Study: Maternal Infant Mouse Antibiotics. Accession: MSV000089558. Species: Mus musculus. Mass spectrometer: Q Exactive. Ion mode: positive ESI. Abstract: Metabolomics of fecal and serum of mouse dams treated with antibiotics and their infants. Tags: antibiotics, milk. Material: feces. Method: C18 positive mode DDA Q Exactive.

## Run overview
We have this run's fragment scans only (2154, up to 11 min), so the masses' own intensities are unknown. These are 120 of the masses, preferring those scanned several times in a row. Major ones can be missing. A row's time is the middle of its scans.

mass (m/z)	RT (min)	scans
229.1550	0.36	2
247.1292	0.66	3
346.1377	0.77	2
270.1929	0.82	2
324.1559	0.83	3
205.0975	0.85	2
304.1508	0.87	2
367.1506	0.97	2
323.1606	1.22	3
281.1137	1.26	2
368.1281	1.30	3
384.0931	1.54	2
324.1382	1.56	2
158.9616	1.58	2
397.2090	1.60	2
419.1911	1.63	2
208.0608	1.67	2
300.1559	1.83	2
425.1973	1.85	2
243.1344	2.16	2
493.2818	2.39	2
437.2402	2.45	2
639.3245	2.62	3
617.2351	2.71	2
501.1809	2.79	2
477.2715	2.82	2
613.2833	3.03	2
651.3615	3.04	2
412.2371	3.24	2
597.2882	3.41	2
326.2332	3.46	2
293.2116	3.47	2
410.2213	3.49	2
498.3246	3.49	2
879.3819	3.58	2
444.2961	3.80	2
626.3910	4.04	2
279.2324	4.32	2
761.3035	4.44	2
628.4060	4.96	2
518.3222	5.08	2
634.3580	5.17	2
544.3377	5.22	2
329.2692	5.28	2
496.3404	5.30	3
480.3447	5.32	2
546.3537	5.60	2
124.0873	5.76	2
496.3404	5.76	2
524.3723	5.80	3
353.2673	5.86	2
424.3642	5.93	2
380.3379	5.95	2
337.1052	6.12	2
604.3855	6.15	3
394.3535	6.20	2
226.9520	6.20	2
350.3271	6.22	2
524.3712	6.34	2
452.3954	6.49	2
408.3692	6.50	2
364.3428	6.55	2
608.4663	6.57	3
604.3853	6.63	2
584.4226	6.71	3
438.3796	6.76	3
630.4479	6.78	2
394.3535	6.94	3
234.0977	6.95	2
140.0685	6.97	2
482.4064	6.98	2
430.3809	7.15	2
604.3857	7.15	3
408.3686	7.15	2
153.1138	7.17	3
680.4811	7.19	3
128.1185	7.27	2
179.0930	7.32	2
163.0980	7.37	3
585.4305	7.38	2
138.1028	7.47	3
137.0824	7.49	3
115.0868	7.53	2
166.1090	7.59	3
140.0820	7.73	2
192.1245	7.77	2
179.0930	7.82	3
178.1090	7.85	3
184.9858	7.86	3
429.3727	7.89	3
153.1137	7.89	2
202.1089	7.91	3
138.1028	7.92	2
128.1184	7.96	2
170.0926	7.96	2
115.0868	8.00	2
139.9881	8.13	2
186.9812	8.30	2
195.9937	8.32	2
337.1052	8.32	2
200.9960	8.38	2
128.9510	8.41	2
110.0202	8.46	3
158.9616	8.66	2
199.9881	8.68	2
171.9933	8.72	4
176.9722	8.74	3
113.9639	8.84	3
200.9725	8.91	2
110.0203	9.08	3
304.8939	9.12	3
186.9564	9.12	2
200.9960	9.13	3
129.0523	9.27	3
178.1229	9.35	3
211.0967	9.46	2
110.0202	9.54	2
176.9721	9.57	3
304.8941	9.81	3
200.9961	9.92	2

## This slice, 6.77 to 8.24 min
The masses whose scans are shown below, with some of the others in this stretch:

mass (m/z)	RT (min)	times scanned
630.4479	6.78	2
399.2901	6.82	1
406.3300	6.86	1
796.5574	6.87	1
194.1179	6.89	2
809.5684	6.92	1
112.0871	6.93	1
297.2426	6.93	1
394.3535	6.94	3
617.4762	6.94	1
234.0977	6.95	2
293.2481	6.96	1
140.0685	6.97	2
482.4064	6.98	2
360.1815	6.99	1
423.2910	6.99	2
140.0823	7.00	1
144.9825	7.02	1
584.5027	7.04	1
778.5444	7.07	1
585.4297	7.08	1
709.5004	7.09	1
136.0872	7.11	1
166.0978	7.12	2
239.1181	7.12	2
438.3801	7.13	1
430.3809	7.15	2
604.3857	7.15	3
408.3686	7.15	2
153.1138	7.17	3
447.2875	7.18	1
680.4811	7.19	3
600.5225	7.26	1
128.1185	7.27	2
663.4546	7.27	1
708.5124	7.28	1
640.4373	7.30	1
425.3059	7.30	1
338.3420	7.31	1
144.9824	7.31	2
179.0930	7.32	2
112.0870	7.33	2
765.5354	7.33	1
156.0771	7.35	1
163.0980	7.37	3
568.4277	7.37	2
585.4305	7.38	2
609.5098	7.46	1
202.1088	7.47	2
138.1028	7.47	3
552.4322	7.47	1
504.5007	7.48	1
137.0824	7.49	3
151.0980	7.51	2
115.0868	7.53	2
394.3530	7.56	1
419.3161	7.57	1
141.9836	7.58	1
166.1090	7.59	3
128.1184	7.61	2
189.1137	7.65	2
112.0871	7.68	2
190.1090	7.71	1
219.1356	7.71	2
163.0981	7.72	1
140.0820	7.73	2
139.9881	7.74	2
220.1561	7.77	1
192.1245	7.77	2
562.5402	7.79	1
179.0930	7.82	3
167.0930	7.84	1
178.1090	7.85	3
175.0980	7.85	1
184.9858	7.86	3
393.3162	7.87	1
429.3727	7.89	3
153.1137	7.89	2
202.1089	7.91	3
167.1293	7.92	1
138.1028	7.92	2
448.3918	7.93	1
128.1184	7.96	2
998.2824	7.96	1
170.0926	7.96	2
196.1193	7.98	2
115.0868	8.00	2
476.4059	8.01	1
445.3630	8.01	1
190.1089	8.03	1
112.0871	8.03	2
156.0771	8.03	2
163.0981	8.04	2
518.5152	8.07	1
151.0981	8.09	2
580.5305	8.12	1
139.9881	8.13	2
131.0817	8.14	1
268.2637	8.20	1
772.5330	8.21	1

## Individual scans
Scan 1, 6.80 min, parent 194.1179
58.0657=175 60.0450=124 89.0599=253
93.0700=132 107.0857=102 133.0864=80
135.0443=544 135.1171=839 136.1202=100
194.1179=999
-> Ion formula probably C11H16NO2+.
Peak formulas, by exact mass: 58.0657: C3H8N+; 60.0450: C2H6NO+; 93.0700: C7H9+; 107.0857: C8H11+ (loss of C3H5NO2); 135.0443: C8H7O2+ (loss of C3H9N); 135.1171: C10H15+ (loss of CHNO2); 194.1179: C11H16NO2+ (precursor)

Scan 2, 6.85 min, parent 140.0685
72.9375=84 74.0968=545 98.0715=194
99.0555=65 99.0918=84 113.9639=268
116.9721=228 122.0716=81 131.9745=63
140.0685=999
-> Low-mass fragments fit 99.0555 C4H7N2O+, 98.0715 C4H8N3+.

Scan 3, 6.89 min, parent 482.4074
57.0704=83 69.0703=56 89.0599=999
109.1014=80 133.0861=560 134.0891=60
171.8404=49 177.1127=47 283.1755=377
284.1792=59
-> Ion C25H56NO7+, likely [M+NH4]+ of C25H52O7; structure open. Class: Organooxygen compounds.
Peak formulas, by exact mass: 57.0704: C4H9+; 69.0703: C5H9+; 109.1014: C8H13+; 283.1755: C12H27O7+
Possible structures for C25H52O7 [M+NH4]+ (probability): 0.28 CCCCCCCCCCCCCOCCOCCOCCOCCOCCOCCO; 0.06 CCCCCCCCCCCC(C)OCCOCCOCCOCCOCCOCCO (in silico); 0.66 something else

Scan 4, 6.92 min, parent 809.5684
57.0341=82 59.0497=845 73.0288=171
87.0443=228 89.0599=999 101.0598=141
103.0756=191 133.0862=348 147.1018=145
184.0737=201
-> Low-mass fragments fit 147.1018 C7H15O3+, 133.0862 C6H13O3+, 103.0756 C5H11O2+, 101.0598 C5H9O2+, 89.0599 C4H9O2+, 87.0443 C4H7O2+, 73.0288 C3H5O2+, 59.0497 C3H7O+, 57.0341 C3H5O+.

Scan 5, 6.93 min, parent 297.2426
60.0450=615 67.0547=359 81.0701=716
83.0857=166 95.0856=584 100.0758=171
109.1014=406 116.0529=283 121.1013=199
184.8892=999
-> Composition C18H33O3+; not identified further.
Peak formulas, by exact mass: 67.0547: C5H7+; 81.0701: C6H9+; 83.0857: C6H11+; 95.0856: C7H11+; 109.1014: C8H13+; 121.1013: C9H13+

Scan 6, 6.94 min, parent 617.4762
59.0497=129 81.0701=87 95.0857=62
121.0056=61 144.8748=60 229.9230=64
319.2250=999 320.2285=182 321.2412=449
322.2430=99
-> Ion C36H66NaO6+, likely [M+Na]+ of C36H66O6; structure open.
Peak formulas, by exact mass: 59.0497: C3H7O+; 81.0701: C6H9+; 95.0857: C7H11+; 319.2250: C18H32NaO3+; 321.2412: C18H34NaO3+

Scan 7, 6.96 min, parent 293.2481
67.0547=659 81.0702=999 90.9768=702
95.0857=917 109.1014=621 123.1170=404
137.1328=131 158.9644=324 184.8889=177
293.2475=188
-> Tentatively the lipid FA 18:3 methyl ester (C19H32O2, [M+H]+).
Peak formulas, by exact mass: 67.0547: C5H7+; 81.0702: C6H9+; 95.0857: C7H11+; 109.1014: C8H13+; 123.1170: C9H15+; 137.1328: C10H17+; 293.2475: C19H33O2+ (precursor)

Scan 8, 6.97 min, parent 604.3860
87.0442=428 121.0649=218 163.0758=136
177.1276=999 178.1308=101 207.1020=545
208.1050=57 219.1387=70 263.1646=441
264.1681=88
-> Likely Cc1cc(CCC(=O)OCCOCCOCCOC(=O)CCc2cc(C)c(O)c(C(C)(C)C)c2)cc(C(C)(C)C)c1O (C34H50O8, [M+NH4]+). Class: Benzene and substituted derivatives.
Peak formulas, by exact mass: 87.0442: C4H7O2+; 121.0649: C8H9O+; 163.0758: C10H11O2+; 177.1276: C12H17O+; 207.1020: C12H15O3+; 219.1387: C14H19O2+; 263.1646: C16H23O3+
Possible structures for C34H50O8 [M+NH4]+ (probability): 0.85 Cc1cc(CCC(=O)OCCOCCOCCOC(=O)CCc2cc(C)c(O)c(C(C)(C)C)c2)cc(C(C)(C)C)c1O; 0.15 something else

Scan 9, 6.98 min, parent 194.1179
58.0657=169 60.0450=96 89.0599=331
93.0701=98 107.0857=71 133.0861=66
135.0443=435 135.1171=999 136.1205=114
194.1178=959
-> Ion formula probably C11H16NO2+. A better scan would help confirm this.
Peak formulas, by exact mass: 58.0657: C3H8N+; 60.0450: C2H6NO+; 93.0701: C7H9+; 107.0857: C8H11+ (loss of C3H5NO2); 135.0443: C8H7O2+ (loss of C3H9N); 135.1171: C10H15+ (loss of CHNO2); 194.1178: C11H16NO2+ (precursor)
Possible structures (probability): 0.24 (3-carboxyphenyl)methyl-trimethylazanium, C[N+](C)(C)Cc1cccc(C(=O)O)c1 as [M]+; 0.13 (4-carboxyphenyl)methyl-trimethylazanium, C[N+](C)(C)Cc1ccc(C(=O)O)cc1 as [M]+; 0.05 1,3-Benzodioxolylbutanamine, CCC(N)Cc1ccc2c(c1)OCO2 as [M+H]+; 0.58 something else

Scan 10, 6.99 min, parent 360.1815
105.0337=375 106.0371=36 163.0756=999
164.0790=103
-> [M+NH4]+ of C20H22O5; best candidate, uncertain: Di(propylene glycol) dibenzoate, CC(COCC(C)OC(=O)c1ccccc1)OC(=O)c1ccccc1. Class: Benzene and substituted derivatives.
Peak formulas, by exact mass: 105.0337: C7H5O+; 163.0756: C10H11O2+
Possible structures for C20H22O5 [M+NH4]+ (probability): 0.63 Di(propylene glycol) dibenzoate, CC(COCC(C)OC(=O)c1ccccc1)OC(=O)c1ccccc1; 0.14 2-(2-benzoyloxypropoxy)propyl benzoate, CC(COC(=O)c1ccccc1)OCC(C)OC(=O)c1ccccc1; 0.06 2-(1-benzoyloxypropan-2-yloxy)propyl benzoate, CC(COC(=O)c1ccccc1)OC(C)COC(=O)c1ccccc1; 0.04 3-(3-benzoyloxypropoxy)propyl benzoate, O=C(OCCCOCCCOC(=O)c1ccccc1)c1ccccc1; 0.13 something else

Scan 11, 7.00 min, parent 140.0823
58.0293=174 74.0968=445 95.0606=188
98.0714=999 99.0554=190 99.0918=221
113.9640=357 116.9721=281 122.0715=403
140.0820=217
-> Ion C6H10N3O+, likely [M+H]+ of C6H9N3O; structure open.
Peak formulas, by exact mass: 58.0293: C2H4NO+ (loss of C4H6N2); 95.0606: C5H7N2+ (loss of CH3NO); 98.0714: C4H8N3+ (loss of C2H2O); 99.0554: C4H7N2O+ (loss of C2H3N); 122.0715: C6H8N3+ (loss of H2O); 140.0820: C6H10N3O+ (precursor)

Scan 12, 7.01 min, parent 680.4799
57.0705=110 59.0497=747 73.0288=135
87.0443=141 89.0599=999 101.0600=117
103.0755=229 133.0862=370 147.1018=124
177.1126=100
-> Ion formula probably C42H67NO4P+. A better scan would help confirm this.

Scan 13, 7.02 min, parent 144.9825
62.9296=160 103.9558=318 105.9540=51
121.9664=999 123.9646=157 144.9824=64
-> Reads as inorganic or metal-containing ion.

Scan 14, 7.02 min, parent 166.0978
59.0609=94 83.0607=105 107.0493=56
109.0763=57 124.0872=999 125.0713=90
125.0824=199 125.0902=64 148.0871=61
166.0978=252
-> Ion C8H12N3O+, likely [M+H]+ of C8H11N3O; structure open.
Peak formulas, by exact mass: 59.0609: C2H7N2+; 83.0607: C4H7N2+ (loss of C4H5NO); 107.0493: C7H7O+ (loss of CH5N3); 109.0763: C6H9N2+ (loss of C2H3NO); 124.0872: C6H10N3+ (loss of C2H2O); 125.0713: C6H9N2O+ (loss of C2H3N); 148.0871: C8H10N3+ (loss of H2O); 166.0978: C8H12N3O+ (precursor)
Possible structures for C8H11N3O [M+H]+ (probability): 0.09 N-(2,5-dimethylpyrimidin-4-yl)acetamide, CC(=O)Nc1nc(C)ncc1C (in silico); 0.04 CC(=O)Nc1cnc(C)nc1C (in silico); 0.04 CC(=O)Nc1nc(C)cnc1C (in silico); 0.83 something else

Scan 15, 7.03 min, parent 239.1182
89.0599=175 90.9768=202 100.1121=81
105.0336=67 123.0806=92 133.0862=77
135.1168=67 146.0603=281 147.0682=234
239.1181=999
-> Ion formula probably C15H15N2O+. A better scan would help confirm this.
Peak formulas, by exact mass: 105.0336: C7H5O+; 123.0806: C8H11O+; 146.0603: C9H8NO+ (loss of C6H7N); 147.0682: C9H9NO+•; 239.1181: C15H15N2O+ (precursor)

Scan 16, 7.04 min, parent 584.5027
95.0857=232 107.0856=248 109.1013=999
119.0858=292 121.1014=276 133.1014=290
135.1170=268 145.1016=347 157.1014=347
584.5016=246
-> Ion formula probably C36H67NNaO3+. This ion alone may not settle the call.
Peak formulas, by exact mass: 95.0857: C7H11+; 107.0856: C8H11+; 109.1013: C8H13+; 119.0858: C9H11+; 121.1014: C9H13+; 133.1014: C10H13+; 135.1170: C10H15+; 145.1016: C11H13+; 157.1014: C12H13+; 584.5016: C36H67NNaO3+ (precursor)

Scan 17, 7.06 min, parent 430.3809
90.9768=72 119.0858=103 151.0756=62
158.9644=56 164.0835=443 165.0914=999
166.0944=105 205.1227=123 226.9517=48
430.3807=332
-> Low-mass fragments fit 165.0914 C10H13O2+, 151.0756 C9H11O2+, 119.0858 C9H11+. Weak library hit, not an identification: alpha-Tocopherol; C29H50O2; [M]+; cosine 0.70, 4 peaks.

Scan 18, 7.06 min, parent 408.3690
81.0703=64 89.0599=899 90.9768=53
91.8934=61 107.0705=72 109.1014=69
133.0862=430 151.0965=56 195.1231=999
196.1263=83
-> [M+NH4]+ of C22H46O5; a weak lead is 2-[2-[2-(2-tetradecoxyethoxy)ethoxy]ethoxy]ethanol, CCCCCCCCCCCCCCOCCOCCOCCOCCO or something close to it. Class: Organooxygen compounds.
Peak formulas, by exact mass: 81.0703: C6H9+; 107.0705: C4H11O3+; 109.1014: C8H13+; 151.0965: C6H15O4+; 195.1231: C8H19O5+

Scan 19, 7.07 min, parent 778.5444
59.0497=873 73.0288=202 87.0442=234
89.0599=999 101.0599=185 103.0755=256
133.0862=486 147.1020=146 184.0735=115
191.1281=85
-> Low-mass fragments fit 147.1020 C7H15O3+, 133.0862 C6H13O3+, 103.0755 C5H11O2+, 101.0599 C5H9O2+, 89.0599 C4H9O2+, 87.0442 C4H7O2+, 73.0288 C3H5O2+, 59.0497 C3H7O+.

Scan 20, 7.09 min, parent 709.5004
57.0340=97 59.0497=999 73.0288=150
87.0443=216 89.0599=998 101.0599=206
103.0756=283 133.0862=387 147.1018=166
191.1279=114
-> Low-mass fragments fit 147.1018 C7H15O3+, 133.0862 C6H13O3+, 103.0756 C5H11O2+, 101.0599 C5H9O2+, 89.0599 C4H9O2+, 87.0443 C4H7O2+, 73.0288 C3H5O2+, 59.0497 C3H7O+, 57.0340 C3H5O+. Formula candidates: C39H69N2O9+, score 0.43; C37H74O10P+, score 0.09.

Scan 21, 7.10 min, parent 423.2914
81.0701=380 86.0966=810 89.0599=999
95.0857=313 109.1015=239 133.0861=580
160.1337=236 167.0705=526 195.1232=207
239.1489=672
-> Low-mass fragments fit 160.1337 C8H18NO2+, 133.0861 C6H13O3+, 109.1015 C8H13+, 95.0857 C7H11+, 89.0599 C4H9O2+, 86.0966 C5H12N+, 81.0701 C6H9+.

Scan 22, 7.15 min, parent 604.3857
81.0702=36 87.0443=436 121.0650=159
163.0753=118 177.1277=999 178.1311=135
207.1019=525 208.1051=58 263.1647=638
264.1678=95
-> Likely Cc1cc(CCC(=O)OCCOCCOCCOC(=O)CCc2cc(C)c(O)c(C(C)(C)C)c2)cc(C(C)(C)C)c1O (C34H50O8, [M+NH4]+). Class: Benzene and substituted derivatives.
Peak formulas, by exact mass: 87.0443: C4H7O2+; 121.0650: C8H9O+; 163.0753: C10H11O2+; 177.1277: C12H17O+; 207.1019: C12H15O3+; 263.1647: C16H23O3+
Possible structures for C34H50O8 [M+NH4]+ (probability): 0.85 Cc1cc(CCC(=O)OCCOCCOCCOC(=O)CCc2cc(C)c(O)c(C(C)(C)C)c2)cc(C(C)(C)C)c1O; 0.15 something else

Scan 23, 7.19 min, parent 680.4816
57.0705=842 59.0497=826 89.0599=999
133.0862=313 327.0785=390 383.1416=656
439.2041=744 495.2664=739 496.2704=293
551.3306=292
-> Composition C42H67NO4P+; not identified further. Class: Organic phosphoric acids and derivatives.
Peak formulas, by exact mass: 57.0705: C4H9+; 59.0497: C3H7O+; 327.0785: C18H16O4P+; 383.1416: C22H24O4P+; 439.2041: C26H32O4P+; 495.2664: C30H40O4P+; 551.3306: C34H48O4P+

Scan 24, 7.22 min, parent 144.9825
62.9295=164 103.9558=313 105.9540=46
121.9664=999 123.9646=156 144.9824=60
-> Reads as inorganic or metal-containing ion.

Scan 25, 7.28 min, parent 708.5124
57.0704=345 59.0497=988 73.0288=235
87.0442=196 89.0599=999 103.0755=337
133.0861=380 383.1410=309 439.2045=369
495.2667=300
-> Low-mass fragments fit 133.0861 C6H13O3+, 103.0755 C5H11O2+, 89.0599 C4H9O2+, 87.0442 C4H7O2+, 73.0288 C3H5O2+, 59.0497 C3H7O+, 57.0704 C4H9+.

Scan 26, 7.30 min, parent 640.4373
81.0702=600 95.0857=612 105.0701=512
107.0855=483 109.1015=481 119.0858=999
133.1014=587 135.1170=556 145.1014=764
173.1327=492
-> Ion formula probably C42H58NO4+. A better scan would help confirm this.
Peak formulas, by exact mass: 81.0702: C6H9+; 95.0857: C7H11+; 105.0701: C8H9+; 107.0855: C8H11+; 109.1015: C8H13+; 119.0858: C9H11+; 133.1014: C10H13+; 135.1170: C10H15+; 145.1014: C11H13+; 173.1327: C13H17+

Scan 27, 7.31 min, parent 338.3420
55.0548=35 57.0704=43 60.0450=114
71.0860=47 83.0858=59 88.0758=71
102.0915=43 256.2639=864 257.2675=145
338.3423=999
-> [M+H]+ of C22H43NO; probably N-cyclohexylhexadecanamide, CCCCCCCCCCCCCCCC(=O)NC1CCCCC1 or a near isomer. Class: Fatty Acyls.
Peak formulas, by exact mass: 57.0704: C4H9+; 60.0450: C2H6NO+; 71.0860: C5H11+; 83.0858: C6H11+; 88.0758: C4H10NO+; 102.0915: C5H12NO+; 256.2639: C16H34NO+ (loss of C6H10); 338.3423: C22H44NO+ (precursor)

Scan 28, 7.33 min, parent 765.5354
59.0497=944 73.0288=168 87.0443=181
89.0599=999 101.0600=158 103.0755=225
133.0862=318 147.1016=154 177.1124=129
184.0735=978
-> Low-mass fragments fit 147.1016 C7H15O3+, 133.0862 C6H13O3+, 103.0755 C5H11O2+, 101.0600 C5H9O2+, 89.0599 C4H9O2+, 87.0443 C4H7O2+, 73.0288 C3H5O2+, 59.0497 C3H7O+.

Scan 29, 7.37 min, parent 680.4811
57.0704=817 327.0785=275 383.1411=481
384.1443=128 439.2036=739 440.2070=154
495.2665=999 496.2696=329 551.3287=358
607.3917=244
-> Likely Tris(2,4-di-tert-butylphenyl)phosphate, CC(C)(C)c1ccc(OP(=O)(Oc2ccc(C(C)(C)C)cc2C(C)(C)C)Oc2ccc(C(C)(C)C)cc2C(C)(C)C)c(C(C)(C)C)c1 (C42H63O4P, [M+NH4]+). Class: Organic phosphoric acids and derivatives.
Peak formulas, by exact mass: 57.0704: C4H9+; 327.0785: C18H16O4P+; 383.1411: C22H24O4P+; 439.2036: C26H32O4P+; 495.2665: C30H40O4P+; 551.3287: C34H48O4P+; 607.3917: C38H56O4P+ (loss of C4H11N)
Possible structures for C42H63O4P [M+NH4]+ (probability): 0.71 Tris(2,4-di-tert-butylphenyl)phosphate, CC(C)(C)c1ccc(OP(=O)(Oc2ccc(C(C)(C)C)cc2C(C)(C)C)Oc2ccc(C(C)(C)C)cc2C(C)(C)C)c(C(C)(C)C)c1; 0.29 something else

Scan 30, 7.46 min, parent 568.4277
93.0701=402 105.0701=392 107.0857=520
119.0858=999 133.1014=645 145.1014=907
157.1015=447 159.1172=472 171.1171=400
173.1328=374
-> Low-mass fragments fit 173.1328 C13H17+, 171.1171 C13H15+, 159.1172 C12H15+, 157.1015 C12H13+, 145.1014 C11H13+, 133.1014 C10H13+, 119.0858 C9H11+, 107.0857 C8H11+, 105.0701 C8H9+, 93.0701 C7H9+.

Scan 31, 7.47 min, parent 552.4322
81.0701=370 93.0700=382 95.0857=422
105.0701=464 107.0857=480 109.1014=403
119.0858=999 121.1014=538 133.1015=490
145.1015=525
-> Low-mass fragments fit 145.1015 C11H13+, 133.1015 C10H13+, 121.1014 C9H13+, 119.0858 C9H11+, 109.1014 C8H13+, 107.0857 C8H11+, 105.0701 C8H9+, 95.0857 C7H11+, 93.0700 C7H9+, 81.0701 C6H9+. Formula candidates: C38H54N3+, score 0.29.

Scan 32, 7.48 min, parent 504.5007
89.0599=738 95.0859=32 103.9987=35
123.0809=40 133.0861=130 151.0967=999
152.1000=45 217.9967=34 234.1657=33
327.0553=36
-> Ion C30H66NO4+, likely [M+NH4]+ of C30H62O4; structure open. Class: Organooxygen compounds.
Peak formulas, by exact mass: 151.0967: C6H15O4+
Possible structures for C30H62O4 [M+NH4]+ (probability): 0.45 2-[2-(2-tetracosoxyethoxy)ethoxy]ethanol, CCCCCCCCCCCCCCCCCCCCCCCCOCCOCCOCCO; 0.17 1-[2-[2-(2-dodecoxyethoxy)ethoxy]ethoxy]dodecane, CCCCCCCCCCCCOCCOCCOCCOCCCCCCCCCCCC; 0.38 something else

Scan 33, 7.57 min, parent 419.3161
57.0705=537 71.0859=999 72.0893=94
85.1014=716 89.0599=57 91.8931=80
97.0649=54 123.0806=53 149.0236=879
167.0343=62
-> Formula candidates: C26H43O4+, score 0.82. Under C26H43O4+: assigned ions: 167.0343 C8H7O4+, 149.0236 C8H5O3+, 123.0806 C8H11O+, 97.0649 C6H9O+, 85.1014 C6H13+, 71.0859 C5H11+, 57.0705 C4H9+.

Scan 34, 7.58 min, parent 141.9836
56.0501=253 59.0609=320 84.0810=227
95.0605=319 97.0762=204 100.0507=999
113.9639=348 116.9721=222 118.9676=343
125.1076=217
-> Unknown.

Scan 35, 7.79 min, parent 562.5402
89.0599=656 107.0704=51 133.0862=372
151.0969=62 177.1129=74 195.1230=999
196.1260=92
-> Low-mass fragments fit 151.0969 C6H15O4+, 133.0862 C6H13O3+, 107.0704 C4H11O3+, 89.0599 C4H9O2+.

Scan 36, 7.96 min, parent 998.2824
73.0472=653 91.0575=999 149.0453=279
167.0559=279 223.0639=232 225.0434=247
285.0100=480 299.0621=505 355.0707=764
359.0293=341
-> Unassigned.

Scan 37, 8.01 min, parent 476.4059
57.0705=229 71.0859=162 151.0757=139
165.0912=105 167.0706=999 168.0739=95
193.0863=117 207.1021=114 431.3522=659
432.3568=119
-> Low-mass fragments fit 167.0706 C9H11O3+, 165.0912 C10H13O2+, 151.0757 C9H11O2+, 71.0859 C5H11+.

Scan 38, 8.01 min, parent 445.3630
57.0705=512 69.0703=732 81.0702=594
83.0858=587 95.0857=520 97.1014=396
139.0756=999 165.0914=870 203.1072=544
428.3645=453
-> Low-mass fragments fit 165.0914 C10H13O2+, 139.0756 C8H11O2+, 97.1014 C7H13+, 95.0857 C7H11+, 83.0858 C6H11+, 81.0702 C6H9+, 69.0703 C5H9+. Formula candidates: C24H49N2O5+, score 0.18.

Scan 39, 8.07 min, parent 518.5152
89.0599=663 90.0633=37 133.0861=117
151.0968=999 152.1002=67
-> Ion C31H68NO4+, likely [M+NH4]+ of C31H64O4; structure open. Class: Organooxygen compounds.
Peak formulas, by exact mass: 151.0968: C6H15O4+
Possible structures for C31H64O4 [M+NH4]+ (probability): 0.39 2-[2-(2-pentacosoxyethoxy)ethoxy]ethanol, CCCCCCCCCCCCCCCCCCCCCCCCCOCCOCCOCCO; 0.19 1-[2-[2-(2-dodecoxyethoxy)ethoxy]ethoxy]tridecane, CCCCCCCCCCCCCOCCOCCOCCOCCCCCCCCCCCC; 0.42 something else

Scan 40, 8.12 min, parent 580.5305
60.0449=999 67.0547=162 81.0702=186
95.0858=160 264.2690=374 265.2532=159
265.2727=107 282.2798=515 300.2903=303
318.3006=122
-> Composition C36H70NO4+; not identified further.
Peak formulas, by exact mass: 60.0449: C2H6NO+; 67.0547: C5H7+; 81.0702: C6H9+; 95.0858: C7H11+; 264.2690: C18H34N+; 265.2532: C18H33O+; 282.2798: C18H36NO+; 300.2903: C18H38NO2+; 318.3006: C18H40NO3+

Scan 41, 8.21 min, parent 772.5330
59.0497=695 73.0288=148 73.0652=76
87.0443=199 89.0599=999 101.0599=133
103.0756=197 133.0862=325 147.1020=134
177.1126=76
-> Low-mass fragments fit 147.1020 C7H15O3+, 133.0862 C6H13O3+, 103.0756 C5H11O2+, 101.0599 C5H9O2+, 89.0599 C4H9O2+, 87.0443 C4H7O2+, 73.0652 C4H9O+, 73.0288 C3H5O2+, 59.0497 C3H7O+.

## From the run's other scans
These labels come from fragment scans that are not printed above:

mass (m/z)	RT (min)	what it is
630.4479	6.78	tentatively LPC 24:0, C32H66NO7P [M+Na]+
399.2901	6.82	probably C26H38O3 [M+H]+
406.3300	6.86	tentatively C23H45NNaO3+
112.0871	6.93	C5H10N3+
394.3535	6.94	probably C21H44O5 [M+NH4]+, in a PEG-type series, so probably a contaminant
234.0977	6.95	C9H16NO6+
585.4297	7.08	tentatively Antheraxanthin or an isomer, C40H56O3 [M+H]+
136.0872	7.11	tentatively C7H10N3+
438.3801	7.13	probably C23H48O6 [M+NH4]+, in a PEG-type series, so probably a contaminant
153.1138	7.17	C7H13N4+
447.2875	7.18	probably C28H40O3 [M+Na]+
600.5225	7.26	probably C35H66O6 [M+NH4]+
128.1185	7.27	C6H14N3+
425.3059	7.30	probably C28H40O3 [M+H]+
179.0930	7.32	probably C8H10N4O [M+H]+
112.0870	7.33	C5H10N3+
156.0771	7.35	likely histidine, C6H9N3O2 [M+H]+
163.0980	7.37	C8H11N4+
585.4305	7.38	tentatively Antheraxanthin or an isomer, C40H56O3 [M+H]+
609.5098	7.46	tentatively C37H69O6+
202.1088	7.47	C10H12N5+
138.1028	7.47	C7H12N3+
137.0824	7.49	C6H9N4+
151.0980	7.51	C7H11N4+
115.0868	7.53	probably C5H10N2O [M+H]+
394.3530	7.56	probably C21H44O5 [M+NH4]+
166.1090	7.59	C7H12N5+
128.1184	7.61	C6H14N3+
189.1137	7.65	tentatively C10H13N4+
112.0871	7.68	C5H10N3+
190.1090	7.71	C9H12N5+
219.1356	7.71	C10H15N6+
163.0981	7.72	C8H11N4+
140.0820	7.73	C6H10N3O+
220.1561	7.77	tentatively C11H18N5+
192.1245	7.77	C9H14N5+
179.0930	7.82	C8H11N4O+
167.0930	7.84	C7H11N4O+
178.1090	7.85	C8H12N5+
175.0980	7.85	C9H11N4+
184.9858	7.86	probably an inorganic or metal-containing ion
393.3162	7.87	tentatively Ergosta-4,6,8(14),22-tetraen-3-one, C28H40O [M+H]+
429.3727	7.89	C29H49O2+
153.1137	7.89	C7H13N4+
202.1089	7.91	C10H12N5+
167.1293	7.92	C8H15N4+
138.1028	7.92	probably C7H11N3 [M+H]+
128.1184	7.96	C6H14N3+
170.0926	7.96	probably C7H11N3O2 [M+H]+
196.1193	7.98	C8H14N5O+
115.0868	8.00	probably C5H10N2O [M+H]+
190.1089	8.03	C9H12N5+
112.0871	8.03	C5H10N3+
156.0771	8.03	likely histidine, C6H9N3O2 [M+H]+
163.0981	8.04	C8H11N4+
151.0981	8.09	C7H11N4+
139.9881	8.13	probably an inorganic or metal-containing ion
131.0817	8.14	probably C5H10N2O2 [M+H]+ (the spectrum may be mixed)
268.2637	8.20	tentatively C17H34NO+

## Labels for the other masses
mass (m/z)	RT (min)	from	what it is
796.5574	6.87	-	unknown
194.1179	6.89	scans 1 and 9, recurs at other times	tentatively C11H16NO2+ (perhaps background, or a peak's tail)
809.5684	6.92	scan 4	unknown
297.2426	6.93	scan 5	C18H33O3+
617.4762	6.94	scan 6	probably C36H66O6 [M+Na]+
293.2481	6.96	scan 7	tentatively FA 18:3 methyl ester, C19H32O2 [M+H]+
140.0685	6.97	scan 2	unknown
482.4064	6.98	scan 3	probably C25H52O7 [M+NH4]+, in a PEG-type series, so probably a contaminant
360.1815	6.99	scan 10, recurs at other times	tentatively Di(propylene glycol) dibenzoate, C20H22O5 [M+NH4]+, usually a lab contaminant (perhaps background, or a peak's tail)
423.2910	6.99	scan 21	unknown
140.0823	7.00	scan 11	probably C6H9N3O [M+H]+
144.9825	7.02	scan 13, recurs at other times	probably an inorganic or metal-containing ion (perhaps background, or a peak's tail)
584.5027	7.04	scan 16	tentatively C36H67NNaO3+
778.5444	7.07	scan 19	unknown
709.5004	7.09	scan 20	unknown
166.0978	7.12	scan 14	probably C8H11N3O [M+H]+
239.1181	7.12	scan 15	tentatively C15H15N2O+
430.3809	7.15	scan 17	unknown
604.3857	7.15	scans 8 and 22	likely Cc1cc(CCC(=O)OCCOCCOCCOC(=O)CCc2cc(C)c(O)c(C(C)(C)C)c2)cc(C(C)(C)C)c1O, C34H50O8 [M+NH4]+, usually a lab contaminant
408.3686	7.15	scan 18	tentatively 2-[2-[2-(2-tetradecoxyethoxy)ethoxy]ethoxy]ethanol or an isomer, C22H46O5 [M+NH4]+, usually a lab contaminant
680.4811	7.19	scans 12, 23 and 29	likely Tris(2,4-di-tert-butylphenyl)phosphate, C42H63O4P [M+NH4]+, usually a lab contaminant
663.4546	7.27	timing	probably [M+H]+ of the molecule that gives 680.4811 (likely Tris(2,4-di-tert-butylphenyl)phosphate), usually a lab contaminant
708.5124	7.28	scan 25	unknown
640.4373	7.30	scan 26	tentatively C42H58NO4+
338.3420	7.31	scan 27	likely N-cyclohexylhexadecanamide or an isomer, C22H43NO [M+H]+, usually a lab contaminant
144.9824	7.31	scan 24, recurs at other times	probably an inorganic or metal-containing ion (perhaps background, or a peak's tail)
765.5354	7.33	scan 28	unknown
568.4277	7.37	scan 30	unknown
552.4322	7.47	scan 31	unknown
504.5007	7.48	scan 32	probably C30H62O4 [M+NH4]+
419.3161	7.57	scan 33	unknown
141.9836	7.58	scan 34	unknown
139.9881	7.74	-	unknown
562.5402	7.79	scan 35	unknown
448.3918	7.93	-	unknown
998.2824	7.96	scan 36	unknown
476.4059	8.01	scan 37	unknown
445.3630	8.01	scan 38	unknown
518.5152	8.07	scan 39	probably C31H64O4 [M+NH4]+
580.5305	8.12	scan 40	C36H70NO4+
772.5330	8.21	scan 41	unknown

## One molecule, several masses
- At 7.19 min, 2 masses probably come from one molecule, likely Tris(2,4-di-tert-butylphenyl)phosphate (C42H63O4P), usually a lab contaminant: 680.4811 [M+NH4]+ and 663.4546 [M+H]+.